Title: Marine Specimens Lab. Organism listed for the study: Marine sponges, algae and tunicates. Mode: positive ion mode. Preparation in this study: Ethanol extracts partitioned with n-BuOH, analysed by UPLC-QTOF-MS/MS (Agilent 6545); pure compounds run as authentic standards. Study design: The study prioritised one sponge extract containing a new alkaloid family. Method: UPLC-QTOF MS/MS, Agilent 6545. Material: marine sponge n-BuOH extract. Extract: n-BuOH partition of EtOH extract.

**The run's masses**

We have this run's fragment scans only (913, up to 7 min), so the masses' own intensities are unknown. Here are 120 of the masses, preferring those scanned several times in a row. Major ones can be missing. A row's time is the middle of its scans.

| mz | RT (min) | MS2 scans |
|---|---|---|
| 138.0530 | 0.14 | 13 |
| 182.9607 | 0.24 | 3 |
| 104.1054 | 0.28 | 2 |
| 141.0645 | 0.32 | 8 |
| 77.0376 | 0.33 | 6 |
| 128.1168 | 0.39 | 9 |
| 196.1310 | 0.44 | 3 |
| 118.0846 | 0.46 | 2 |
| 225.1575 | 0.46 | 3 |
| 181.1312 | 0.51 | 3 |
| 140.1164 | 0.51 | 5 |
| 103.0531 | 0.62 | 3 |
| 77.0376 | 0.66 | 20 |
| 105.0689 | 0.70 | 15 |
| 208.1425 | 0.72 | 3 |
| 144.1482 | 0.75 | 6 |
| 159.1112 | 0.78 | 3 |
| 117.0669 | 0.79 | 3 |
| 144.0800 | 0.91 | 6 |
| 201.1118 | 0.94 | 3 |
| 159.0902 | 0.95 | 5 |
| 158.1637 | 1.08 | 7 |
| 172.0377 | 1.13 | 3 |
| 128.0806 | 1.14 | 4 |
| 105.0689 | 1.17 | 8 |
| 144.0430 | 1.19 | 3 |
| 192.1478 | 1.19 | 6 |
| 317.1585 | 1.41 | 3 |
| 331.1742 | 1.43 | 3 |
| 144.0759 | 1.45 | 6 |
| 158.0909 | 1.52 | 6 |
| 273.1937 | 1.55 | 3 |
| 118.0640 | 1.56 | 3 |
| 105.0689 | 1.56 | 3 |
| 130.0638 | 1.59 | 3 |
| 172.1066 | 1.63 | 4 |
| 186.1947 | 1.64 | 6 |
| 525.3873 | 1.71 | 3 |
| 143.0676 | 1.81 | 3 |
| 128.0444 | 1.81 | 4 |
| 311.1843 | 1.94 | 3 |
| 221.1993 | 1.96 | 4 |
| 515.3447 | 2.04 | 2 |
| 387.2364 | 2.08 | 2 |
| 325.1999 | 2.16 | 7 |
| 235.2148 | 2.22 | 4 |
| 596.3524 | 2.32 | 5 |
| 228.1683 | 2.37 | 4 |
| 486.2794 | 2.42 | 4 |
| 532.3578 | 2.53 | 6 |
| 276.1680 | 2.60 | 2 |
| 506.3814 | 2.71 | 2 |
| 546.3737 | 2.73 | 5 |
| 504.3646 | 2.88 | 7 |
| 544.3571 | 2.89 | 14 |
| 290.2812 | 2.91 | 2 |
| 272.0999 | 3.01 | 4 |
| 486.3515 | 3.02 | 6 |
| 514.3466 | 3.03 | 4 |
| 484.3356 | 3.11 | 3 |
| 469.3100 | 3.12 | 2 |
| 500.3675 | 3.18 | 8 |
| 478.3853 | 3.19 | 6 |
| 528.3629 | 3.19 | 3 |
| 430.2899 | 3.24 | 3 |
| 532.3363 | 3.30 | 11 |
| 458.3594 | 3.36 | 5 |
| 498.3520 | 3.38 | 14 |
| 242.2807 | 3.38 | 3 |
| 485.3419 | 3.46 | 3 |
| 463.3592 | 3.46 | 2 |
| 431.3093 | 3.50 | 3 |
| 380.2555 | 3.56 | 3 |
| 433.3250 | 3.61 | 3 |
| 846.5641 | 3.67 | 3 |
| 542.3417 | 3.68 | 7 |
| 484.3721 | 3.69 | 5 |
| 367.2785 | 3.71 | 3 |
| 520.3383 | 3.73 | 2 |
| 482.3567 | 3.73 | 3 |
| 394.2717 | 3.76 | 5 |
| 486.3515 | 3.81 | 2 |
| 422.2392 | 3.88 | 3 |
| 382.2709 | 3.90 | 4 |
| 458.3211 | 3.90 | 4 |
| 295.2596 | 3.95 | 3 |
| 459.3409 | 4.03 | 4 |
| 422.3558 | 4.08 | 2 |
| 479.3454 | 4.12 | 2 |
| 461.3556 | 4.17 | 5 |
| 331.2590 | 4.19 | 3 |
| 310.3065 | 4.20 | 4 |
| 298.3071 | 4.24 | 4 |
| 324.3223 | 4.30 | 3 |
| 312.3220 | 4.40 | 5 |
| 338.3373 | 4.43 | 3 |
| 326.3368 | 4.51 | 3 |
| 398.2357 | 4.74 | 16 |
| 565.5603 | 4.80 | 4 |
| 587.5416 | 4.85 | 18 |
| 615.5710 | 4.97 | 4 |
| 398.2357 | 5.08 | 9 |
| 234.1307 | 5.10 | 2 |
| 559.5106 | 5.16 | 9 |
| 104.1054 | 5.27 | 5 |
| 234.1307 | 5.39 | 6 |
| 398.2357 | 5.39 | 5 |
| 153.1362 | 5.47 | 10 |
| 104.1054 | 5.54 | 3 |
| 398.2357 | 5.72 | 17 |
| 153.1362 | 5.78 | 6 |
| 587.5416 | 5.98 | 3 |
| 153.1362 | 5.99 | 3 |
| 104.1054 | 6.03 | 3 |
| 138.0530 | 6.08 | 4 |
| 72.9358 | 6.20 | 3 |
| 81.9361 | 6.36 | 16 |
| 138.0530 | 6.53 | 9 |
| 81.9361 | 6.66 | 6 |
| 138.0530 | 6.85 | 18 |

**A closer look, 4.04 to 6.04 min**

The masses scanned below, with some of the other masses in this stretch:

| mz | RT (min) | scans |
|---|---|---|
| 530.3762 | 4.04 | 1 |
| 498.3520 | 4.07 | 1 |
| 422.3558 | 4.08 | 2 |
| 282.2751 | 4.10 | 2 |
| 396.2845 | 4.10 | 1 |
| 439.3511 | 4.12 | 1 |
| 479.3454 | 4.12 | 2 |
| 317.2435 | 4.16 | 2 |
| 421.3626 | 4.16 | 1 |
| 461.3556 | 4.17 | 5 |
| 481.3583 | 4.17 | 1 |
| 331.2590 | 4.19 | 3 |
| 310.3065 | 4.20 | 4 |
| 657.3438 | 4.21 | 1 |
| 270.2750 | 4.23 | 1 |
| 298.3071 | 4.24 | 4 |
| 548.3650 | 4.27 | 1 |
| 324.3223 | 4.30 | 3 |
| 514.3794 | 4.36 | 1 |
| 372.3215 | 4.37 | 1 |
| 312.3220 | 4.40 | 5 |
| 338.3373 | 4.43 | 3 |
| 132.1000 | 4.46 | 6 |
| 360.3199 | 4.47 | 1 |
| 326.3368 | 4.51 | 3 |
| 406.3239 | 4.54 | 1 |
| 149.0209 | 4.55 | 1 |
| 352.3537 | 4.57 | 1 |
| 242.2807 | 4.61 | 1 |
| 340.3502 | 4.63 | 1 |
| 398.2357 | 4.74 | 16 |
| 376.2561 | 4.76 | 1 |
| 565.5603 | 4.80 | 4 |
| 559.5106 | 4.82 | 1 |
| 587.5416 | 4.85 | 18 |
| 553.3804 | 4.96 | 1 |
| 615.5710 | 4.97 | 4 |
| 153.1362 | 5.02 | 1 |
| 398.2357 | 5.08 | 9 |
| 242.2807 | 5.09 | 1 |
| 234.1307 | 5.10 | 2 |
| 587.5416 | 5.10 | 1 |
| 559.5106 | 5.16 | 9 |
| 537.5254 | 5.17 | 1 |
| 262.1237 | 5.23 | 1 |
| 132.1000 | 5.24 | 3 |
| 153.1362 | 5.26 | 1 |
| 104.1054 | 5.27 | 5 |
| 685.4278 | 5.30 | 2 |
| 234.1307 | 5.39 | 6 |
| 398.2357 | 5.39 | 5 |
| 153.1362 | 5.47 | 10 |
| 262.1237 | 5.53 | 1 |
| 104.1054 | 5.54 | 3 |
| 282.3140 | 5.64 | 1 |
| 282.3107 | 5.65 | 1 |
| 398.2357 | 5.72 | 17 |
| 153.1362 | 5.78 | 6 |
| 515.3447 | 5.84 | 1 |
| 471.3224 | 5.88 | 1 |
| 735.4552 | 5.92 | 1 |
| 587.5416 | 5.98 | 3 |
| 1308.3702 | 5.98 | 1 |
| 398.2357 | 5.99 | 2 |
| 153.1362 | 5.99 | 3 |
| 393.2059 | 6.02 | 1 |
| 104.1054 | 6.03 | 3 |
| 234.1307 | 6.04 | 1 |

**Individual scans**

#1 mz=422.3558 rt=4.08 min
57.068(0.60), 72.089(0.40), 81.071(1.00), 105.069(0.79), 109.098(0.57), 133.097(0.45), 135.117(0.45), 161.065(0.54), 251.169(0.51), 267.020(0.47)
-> Low-mass fragments fit 135.117 C10H15+, 81.071 C6H9+. No confident formula. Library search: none.

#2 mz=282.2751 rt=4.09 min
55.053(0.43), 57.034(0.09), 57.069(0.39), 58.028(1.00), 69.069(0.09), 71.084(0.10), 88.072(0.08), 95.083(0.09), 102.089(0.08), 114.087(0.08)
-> Low-mass fragments fit 71.084 C5H11+, 69.069 C5H9+, 58.028 C2H4NO+, 57.069 C4H9+, 57.034 C3H5O+. No confident formula. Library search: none.

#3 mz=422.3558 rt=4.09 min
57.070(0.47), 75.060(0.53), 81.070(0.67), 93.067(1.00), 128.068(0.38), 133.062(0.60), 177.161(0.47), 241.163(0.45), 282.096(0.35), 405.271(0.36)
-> Low-mass fragments fit 81.070 C6H9+, 57.070 C4H9+. No confident formula. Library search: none.

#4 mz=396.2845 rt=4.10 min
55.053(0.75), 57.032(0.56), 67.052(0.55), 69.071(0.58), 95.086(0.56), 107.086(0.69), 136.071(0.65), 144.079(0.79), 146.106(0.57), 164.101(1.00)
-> Low-mass fragments fit 107.086 C8H11+, 95.086 C7H11+, 69.071 C5H9+, 55.053 C4H7+. Tentative formulas, best first: C21H38N3O4+ 0.19. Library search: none.

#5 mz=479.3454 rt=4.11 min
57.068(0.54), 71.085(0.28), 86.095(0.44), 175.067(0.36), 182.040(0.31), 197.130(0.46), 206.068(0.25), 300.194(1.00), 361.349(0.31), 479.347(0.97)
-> Low-mass fragments fit 71.085 C5H11+, 57.068 C4H9+. No confident formula. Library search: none.

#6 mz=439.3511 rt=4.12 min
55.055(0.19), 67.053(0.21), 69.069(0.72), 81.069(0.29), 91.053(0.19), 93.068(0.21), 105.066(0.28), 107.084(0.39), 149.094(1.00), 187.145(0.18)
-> Tentative formulas, best first: C25H47N2O4+ 0.56. The first would be C25H46N2O4 as [M+H]+. If C25H47N2O4+: peaks explained: 187.145 C9H19N2O2+, 149.094 C10H13O+, 107.084 C8H11+, 105.066 C3H9N2O2+, 91.053 C7H7+, 81.069 C6H9+, 69.069 C5H9+, 67.053 C5H7+, 55.055 C4H7+. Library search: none.

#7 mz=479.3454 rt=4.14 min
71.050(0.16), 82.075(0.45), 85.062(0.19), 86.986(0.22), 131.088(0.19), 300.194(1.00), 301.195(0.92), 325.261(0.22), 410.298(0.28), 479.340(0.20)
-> Low-mass fragments fit 71.050 C4H7O+. No confident formula. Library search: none.

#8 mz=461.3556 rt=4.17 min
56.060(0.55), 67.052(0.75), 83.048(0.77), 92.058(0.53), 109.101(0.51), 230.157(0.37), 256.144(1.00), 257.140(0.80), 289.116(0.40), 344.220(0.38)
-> Low-mass fragments fit 109.101 C8H13+. No confident formula. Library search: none.

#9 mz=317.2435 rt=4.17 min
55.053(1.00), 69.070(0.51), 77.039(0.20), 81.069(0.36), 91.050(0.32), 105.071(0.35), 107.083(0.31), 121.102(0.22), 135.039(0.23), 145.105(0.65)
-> Low-mass fragments fit 121.102 C9H13+, 77.039 C6H5+, 69.070 C5H9+, 55.053 C4H7+. No confident formula. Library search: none.

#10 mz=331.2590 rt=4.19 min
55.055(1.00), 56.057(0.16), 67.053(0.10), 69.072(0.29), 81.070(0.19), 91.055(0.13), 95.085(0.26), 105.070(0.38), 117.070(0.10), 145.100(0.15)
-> Low-mass fragments fit 117.070 C9H9+, 105.070 C8H9+, 91.055 C7H7+, 81.070 C6H9+, 55.055 C4H7+. Tentative formulas, best first: C22H35O2+ 0.21; C17H35N2O4+ 0.19. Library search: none.

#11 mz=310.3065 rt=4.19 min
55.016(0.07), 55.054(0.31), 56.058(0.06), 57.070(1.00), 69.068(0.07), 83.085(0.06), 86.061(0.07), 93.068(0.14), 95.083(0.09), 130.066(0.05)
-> Composition C20H40NO+; not identified further. Estimated probability 0.98.
Assigned peaks:
  55.054 C4H7+
  57.070 C4H9+
  69.068 C5H9+
  83.085 C6H11+
  86.061 C4H8NO+
  93.068 C7H9+

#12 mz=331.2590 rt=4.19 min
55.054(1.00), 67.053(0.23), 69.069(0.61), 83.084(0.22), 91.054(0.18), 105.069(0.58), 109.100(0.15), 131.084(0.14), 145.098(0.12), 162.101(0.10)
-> Low-mass fragments fit 91.054 C7H7+, 83.084 C6H11+, 69.069 C5H9+, 55.054 C4H7+. Possible markers: 91.054 (benzyl or tropylium). Tentative formulas, best first: C17H35N2O4+ 0.22; C22H35O2+ 0.20. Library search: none.

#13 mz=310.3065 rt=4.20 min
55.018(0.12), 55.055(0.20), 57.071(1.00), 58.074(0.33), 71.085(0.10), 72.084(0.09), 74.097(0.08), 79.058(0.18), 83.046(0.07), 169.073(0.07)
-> Ion formula probably C20H40NO+. This scan alone may not settle the call. Estimated probability 0.67.
Assigned peaks:
  55.018 C3H3O+
  55.055 C4H7+
  57.071 C4H9+
  71.085 C5H11+
  74.097 C4H12N+

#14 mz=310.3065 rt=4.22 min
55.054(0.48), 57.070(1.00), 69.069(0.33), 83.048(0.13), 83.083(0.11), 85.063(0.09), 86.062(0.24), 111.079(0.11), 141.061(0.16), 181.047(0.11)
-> Ion formula probably C20H40NO+. This scan alone may not settle the call. Estimated probability 0.66.
Assigned peaks:
  55.054 C4H7+
  57.070 C4H9+
  69.069 C5H9+
  83.048 C5H7O+
  111.079 C7H11O+

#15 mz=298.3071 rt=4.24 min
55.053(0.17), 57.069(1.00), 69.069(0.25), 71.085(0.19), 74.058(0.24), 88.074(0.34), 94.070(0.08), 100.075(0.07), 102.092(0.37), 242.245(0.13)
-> C19H40NO+; most likely C19H39NO as [M+H]+. No structure assigned. This scan alone may not settle the call. Estimated probability 0.73.
Assigned peaks:
  55.053 C4H7+
  57.069 C4H9+
  69.069 C5H9+
  71.085 C5H11+
  100.075 C5H10NO+
  102.092 C5H12NO+
  242.245 C15H32NO+ (loss of C4H8)

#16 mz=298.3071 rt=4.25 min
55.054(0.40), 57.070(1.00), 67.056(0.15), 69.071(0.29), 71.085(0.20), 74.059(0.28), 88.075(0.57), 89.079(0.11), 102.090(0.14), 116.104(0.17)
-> C19H40NO+; most likely C19H39NO as [M+H]+. No structure assigned. This scan alone may not settle the call. Estimated probability 0.75.
Assigned peaks:
  55.054 C4H7+
  57.070 C4H9+
  69.071 C5H9+
  71.085 C5H11+
  74.059 C3H8NO+
  88.075 C4H10NO+

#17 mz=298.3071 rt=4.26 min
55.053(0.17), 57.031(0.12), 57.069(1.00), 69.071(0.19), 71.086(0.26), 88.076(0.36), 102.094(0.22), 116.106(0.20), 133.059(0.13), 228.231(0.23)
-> [M+H]+ of C19H39NO; a weak lead is amylamine-C14:0, CCCCCCCCCCCCCC(=O)NCCCCC or something close to it. Estimated probability 0.51.
Assigned peaks:
  55.053 C4H7+
  57.069 C4H9+
  69.071 C5H9+
  71.086 C5H11+
  88.076 C4H10NO+
  116.106 C6H14NO+
  228.231 C14H30NO+ (loss of C5H10)
Candidates for C19H39NO [M+H]+, with the chance of each:
  amylamine-C14:0, CCCCCCCCCCCCCC(=O)NCCCCC 16%
  N-methyloctadecanamide, CCCCCCCCCCCCCCCCCC(=O)NC 4%
  not listed 80%

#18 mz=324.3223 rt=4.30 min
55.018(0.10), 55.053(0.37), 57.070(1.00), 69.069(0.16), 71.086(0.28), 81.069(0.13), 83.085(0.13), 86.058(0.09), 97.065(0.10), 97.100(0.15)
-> Ion formula probably C21H42NO+. Estimated probability 0.80.
Assigned peaks:
  55.018 C3H3O+
  55.053 C4H7+
  57.070 C4H9+
  69.069 C5H9+
  71.086 C5H11+
  81.069 C6H9+
  83.085 C6H11+
  97.065 C6H9O+
  97.100 C7H13+

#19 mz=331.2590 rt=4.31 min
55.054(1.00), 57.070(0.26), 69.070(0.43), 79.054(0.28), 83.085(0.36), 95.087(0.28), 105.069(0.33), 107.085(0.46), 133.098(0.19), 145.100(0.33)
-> Low-mass fragments fit 95.087 C7H11+, 83.085 C6H11+, 79.054 C6H7+, 69.070 C5H9+, 57.070 C4H9+, 55.054 C4H7+. Tentative formulas, best first: C17H35N2O4+ 0.28; C22H35O2+ 0.10. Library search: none.

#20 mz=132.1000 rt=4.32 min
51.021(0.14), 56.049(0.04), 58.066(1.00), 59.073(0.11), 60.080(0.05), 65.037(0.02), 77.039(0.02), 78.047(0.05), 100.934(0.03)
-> C6H14NO2+; most likely C6H13NO2 as [M+H]+. No structure assigned. Estimated probability 0.73.
Assigned peaks:
  56.049 C3H6N+ (loss of C3H8O2)
  58.066 C3H8N+ (loss of C3H6O2)
  60.080 C3H10N+ (loss of C3H4O2)
Candidates, with the chance of each:
  Alanine betaine, CC(C(=O)[O-])[N+](C)(C)C as [M+H]+ 33%
  (2-methoxy-2-oxoethyl)-trimethylazanium, COC(=O)C[N+](C)(C)C as [M]+ 7%
  Beta-alanine betaine, C[N+](C)(C)CCC(=O)[O-] as [M+H]+ 4%
  (3-hydroxy-2-oxopropyl)-trimethylazanium, C[N+](C)(C)CC(=O)CO as [M]+ 4%
  not listed 52%

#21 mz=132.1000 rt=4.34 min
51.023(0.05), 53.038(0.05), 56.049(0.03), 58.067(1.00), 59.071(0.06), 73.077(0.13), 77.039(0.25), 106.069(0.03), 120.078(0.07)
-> C6H14NO2+; most likely C6H13NO2 as [M+H]+. No structure assigned. Estimated probability 0.72.
Assigned peaks:
  51.023 C4H3+
  53.038 C4H5+
  58.067 C3H8N+ (loss of C3H6O2)
Candidates, with the chance of each:
  Alanine betaine, CC(C(=O)[O-])[N+](C)(C)C as [M+H]+ 32%
  (2-methoxy-2-oxoethyl)-trimethylazanium, COC(=O)C[N+](C)(C)C as [M]+ 7%
  Beta-alanine betaine, C[N+](C)(C)CCC(=O)[O-] as [M+H]+ 4%
  (3-hydroxy-2-oxopropyl)-trimethylazanium, C[N+](C)(C)CC(=O)CO as [M]+ 4%
  not listed 53%

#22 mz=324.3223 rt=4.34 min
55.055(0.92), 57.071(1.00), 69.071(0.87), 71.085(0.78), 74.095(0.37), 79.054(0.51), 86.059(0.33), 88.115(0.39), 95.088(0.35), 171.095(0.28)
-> C21H42NO+; most likely C21H41NO as [M+H]+. No structure assigned. This scan alone may not settle the call. Estimated probability 0.74.
Assigned peaks:
  55.055 C4H7+
  57.071 C4H9+
  69.071 C5H9+
  71.085 C5H11+
  74.095 C4H12N+
  79.054 C6H7+
  86.059 C4H8NO+

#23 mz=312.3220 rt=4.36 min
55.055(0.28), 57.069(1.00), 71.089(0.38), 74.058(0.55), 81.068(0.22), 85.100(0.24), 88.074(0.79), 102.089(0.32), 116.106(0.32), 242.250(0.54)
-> [M+H]+ of C20H41NO; a weak lead is N-(4-methylpentyl)tetradecanamide, CCCCCCCCCCCCCC(=O)NCCCC(C)C or something close to it. Estimated probability 0.51. Class: Fatty Acyls. This scan alone may not settle the call.
Assigned peaks:
  55.055 C4H7+
  57.069 C4H9+
  81.068 C6H9+
  85.100 C6H13+
  88.074 C4H10NO+
  116.106 C6H14NO+

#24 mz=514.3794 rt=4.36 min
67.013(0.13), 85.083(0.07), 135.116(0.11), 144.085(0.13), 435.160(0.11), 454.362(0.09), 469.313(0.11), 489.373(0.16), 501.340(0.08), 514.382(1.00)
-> Mass differences fit C2H4O2 to 454.362. No confident formula. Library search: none.

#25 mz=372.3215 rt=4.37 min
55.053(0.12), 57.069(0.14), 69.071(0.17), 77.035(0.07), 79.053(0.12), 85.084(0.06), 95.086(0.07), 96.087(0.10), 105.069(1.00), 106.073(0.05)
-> Low-mass fragments fit 95.086 C7H11+, 57.069 C4H9+, 55.053 C4H7+. Tentative formulas, best first: C25H42NO+ 0.20. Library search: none.

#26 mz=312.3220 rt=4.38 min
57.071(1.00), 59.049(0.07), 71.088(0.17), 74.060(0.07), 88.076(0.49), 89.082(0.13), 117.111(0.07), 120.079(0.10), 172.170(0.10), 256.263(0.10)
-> [M+H]+ of C20H41NO; a weak lead is N-(4-methylpentyl)tetradecanamide, CCCCCCCCCCCCCC(=O)NCCCC(C)C or something close to it. Estimated probability 0.51. Class: Fatty Acyls. This scan alone may not settle the call.
Assigned peaks:
  57.071 C4H9+
  59.049 C3H7O+
  74.060 C3H8NO+
  88.076 C4H10NO+
  172.170 C10H22NO+
  256.263 C16H34NO+ (loss of C4H8)

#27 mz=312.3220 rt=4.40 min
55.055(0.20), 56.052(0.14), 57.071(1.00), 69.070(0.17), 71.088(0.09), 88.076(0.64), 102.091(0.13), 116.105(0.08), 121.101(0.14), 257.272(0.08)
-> [M+H]+ of C20H41NO; a weak lead is N-(4-methylpentyl)tetradecanamide, CCCCCCCCCCCCCC(=O)NCCCC(C)C or something close to it. Estimated probability 0.51. Class: Fatty Acyls. This scan alone may not settle the call.
Assigned peaks:
  55.055 C4H7+
  57.071 C4H9+
  69.070 C5H9+
  88.076 C4H10NO+
  102.091 C5H12NO+
  121.101 C9H13+

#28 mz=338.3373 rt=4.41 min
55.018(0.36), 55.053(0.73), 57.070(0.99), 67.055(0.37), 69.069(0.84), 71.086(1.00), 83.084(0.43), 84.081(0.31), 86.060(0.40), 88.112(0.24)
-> C22H44NO+; most likely C22H43NO as [M+H]+. No structure assigned. Estimated probability 0.77.
Assigned peaks:
  55.018 C3H3O+
  55.053 C4H7+
  57.070 C4H9+
  67.055 C5H7+
  69.069 C5H9+
  71.086 C5H11+
  84.081 C5H10N+
  86.060 C4H8NO+
  88.112 C5H14N+

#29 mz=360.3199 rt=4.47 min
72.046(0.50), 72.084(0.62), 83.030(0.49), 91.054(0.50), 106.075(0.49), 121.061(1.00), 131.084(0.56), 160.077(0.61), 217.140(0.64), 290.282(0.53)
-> Appears at about the same time as scan 28, and the two masses fit one molecule, C22H43NO, as [M+H]+ there and [M+Na]+ here. The ion is then C22H43NNaO+.

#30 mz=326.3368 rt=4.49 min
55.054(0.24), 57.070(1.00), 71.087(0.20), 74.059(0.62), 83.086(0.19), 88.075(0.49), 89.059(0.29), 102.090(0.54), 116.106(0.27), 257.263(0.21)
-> Low-mass fragments fit 89.059 C4H9O2+, 88.075 C4H10NO+, 83.086 C6H11+, 74.059 C3H8NO+, 71.087 C5H11+, 57.070 C4H9+, 55.054 C4H7+. Possible markers: 89.059 (polyethylene glycol unit). No confident formula. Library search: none.

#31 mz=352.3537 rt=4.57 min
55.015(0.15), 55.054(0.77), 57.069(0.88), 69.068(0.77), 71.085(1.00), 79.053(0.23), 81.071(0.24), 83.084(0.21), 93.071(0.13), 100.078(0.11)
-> Low-mass fragments fit 93.071 C7H9+, 83.084 C6H11+, 81.071 C6H9+, 71.085 C5H11+, 57.069 C4H9+, 55.054 C4H7+. No confident formula. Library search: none.

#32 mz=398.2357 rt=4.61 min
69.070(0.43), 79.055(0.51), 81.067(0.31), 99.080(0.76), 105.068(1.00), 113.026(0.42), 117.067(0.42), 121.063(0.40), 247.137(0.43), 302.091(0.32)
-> Low-mass fragments fit 79.055 C6H7+, 69.070 C5H9+. No confident formula. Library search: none.

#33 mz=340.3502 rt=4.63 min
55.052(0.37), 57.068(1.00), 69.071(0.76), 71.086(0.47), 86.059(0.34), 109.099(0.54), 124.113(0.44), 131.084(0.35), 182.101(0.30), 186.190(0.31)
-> Low-mass fragments fit 124.113 C8H14N+, 86.059 C4H8NO+, 71.086 C5H11+, 69.071 C5H9+, 57.068 C4H9+. No confident formula. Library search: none.

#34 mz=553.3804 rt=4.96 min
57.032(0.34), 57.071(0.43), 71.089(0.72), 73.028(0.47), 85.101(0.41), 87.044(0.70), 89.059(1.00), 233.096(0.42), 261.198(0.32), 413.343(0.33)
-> Low-mass fragments fit 89.059 C4H9O2+, 87.044 C4H7O2+, 85.101 C6H13+, 73.028 C3H5O2+, 57.071 C4H9+, 57.032 C3H5O+. Possible markers: 89.059 (polyethylene glycol unit). No confident formula. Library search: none.

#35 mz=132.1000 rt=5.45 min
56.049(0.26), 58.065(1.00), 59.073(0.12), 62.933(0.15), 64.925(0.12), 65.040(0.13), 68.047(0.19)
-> Low-mass fragments fit 58.065 C3H8N+, 56.049 C3H6N+. No confident formula. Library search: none.

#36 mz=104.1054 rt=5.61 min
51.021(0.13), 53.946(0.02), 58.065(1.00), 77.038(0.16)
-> Composition C5H14NO+; not identified further. Estimated probability 1.00. Class: Organonitrogen compounds.
Assigned peaks:
  58.065 C3H8N+ (loss of C2H6O)

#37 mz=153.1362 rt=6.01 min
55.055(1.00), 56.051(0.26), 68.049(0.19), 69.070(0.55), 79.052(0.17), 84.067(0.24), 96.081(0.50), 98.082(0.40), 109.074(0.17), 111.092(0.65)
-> No confident formula. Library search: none.

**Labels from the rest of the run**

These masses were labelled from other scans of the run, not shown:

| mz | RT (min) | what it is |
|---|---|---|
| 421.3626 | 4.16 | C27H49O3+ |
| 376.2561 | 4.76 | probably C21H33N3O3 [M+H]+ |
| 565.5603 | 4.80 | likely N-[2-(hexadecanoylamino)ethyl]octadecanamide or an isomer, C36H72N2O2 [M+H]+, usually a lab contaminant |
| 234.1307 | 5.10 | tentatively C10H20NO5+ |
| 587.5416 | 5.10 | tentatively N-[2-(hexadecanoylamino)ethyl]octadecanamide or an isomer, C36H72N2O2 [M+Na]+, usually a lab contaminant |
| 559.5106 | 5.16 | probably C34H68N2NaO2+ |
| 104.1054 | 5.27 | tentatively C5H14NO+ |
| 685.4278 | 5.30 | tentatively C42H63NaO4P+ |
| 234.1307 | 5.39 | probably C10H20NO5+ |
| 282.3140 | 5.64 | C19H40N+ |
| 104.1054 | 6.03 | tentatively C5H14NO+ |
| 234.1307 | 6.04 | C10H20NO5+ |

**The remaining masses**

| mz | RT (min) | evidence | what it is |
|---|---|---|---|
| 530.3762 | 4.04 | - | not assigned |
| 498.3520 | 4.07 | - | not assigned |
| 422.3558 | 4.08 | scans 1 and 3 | not assigned |
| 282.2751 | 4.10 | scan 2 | not assigned |
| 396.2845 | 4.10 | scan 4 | not assigned |
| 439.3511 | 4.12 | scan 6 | not assigned |
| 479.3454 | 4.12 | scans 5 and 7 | not assigned |
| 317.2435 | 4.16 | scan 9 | not assigned |
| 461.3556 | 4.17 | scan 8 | not assigned |
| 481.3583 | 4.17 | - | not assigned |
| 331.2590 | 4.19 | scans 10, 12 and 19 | not assigned |
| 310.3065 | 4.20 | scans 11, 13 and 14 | C20H40NO+ |
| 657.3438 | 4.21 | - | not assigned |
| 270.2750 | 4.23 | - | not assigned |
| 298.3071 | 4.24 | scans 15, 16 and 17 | tentatively amylamine-C14:0 or an isomer, C19H39NO [M+H]+ |
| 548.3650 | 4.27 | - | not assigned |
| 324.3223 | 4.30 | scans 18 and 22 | probably C21H41NO [M+H]+ |
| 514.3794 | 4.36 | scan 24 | not assigned |
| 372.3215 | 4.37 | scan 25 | not assigned |
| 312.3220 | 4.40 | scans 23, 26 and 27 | tentatively N-(4-methylpentyl)tetradecanamide or an isomer, C20H41NO [M+H]+ |
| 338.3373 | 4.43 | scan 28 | probably C22H43NO [M+H]+ |
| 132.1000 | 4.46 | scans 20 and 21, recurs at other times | probably C6H13NO2 [M+H]+ (perhaps background, or a peak's tail) |
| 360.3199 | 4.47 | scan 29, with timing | probably [M+Na]+ of the molecule that gives 338.3373 (C22H43NO) |
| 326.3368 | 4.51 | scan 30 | not assigned |
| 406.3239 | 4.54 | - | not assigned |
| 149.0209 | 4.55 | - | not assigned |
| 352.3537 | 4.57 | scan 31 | not assigned |
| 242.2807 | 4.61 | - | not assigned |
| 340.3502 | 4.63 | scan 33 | not assigned |
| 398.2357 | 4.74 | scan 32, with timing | probably [M+Na]+ of the molecule that gives 376.2561 (C21H33N3O3) |
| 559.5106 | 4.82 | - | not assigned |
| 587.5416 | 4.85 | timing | probably [M+Na]+ of the molecule that gives 565.5603 (likely N-[2-(hexadecanoylamino)ethyl]octadecanamide or an isomer), usually a lab contaminant |
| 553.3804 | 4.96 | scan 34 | not assigned |
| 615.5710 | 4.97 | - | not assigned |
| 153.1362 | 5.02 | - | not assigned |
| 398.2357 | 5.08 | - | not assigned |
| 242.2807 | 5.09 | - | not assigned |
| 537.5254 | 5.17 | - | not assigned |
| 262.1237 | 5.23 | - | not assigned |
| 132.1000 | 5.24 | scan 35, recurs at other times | not assigned (perhaps background, or a peak's tail) |
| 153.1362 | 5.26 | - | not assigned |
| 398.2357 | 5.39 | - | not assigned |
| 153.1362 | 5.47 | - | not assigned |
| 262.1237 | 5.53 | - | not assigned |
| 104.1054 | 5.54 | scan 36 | C5H14NO+ |
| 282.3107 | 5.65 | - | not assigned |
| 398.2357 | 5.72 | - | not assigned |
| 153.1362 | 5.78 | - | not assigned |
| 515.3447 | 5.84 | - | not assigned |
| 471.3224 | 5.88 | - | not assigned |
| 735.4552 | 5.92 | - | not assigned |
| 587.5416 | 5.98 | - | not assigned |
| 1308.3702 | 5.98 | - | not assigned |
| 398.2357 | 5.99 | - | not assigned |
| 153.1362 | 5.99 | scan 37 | not assigned |
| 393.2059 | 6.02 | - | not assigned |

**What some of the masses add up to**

- At 4.43 min, 2 masses probably come from one molecule, C22H43NO: 338.3373 [M+H]+ and 360.3199 [M+Na]+.
- At 4.76 min, 2 masses probably come from one molecule, C21H33N3O3: 376.2561 [M+H]+ and 398.2357 [M+Na]+.
- At 4.80 min, 2 masses probably come from one molecule, likely N-[2-(hexadecanoylamino)ethyl]octadecanamide or an isomer (C36H72N2O2), usually a lab contaminant: 565.5603 [M+H]+ and 587.5416 [M+Na]+.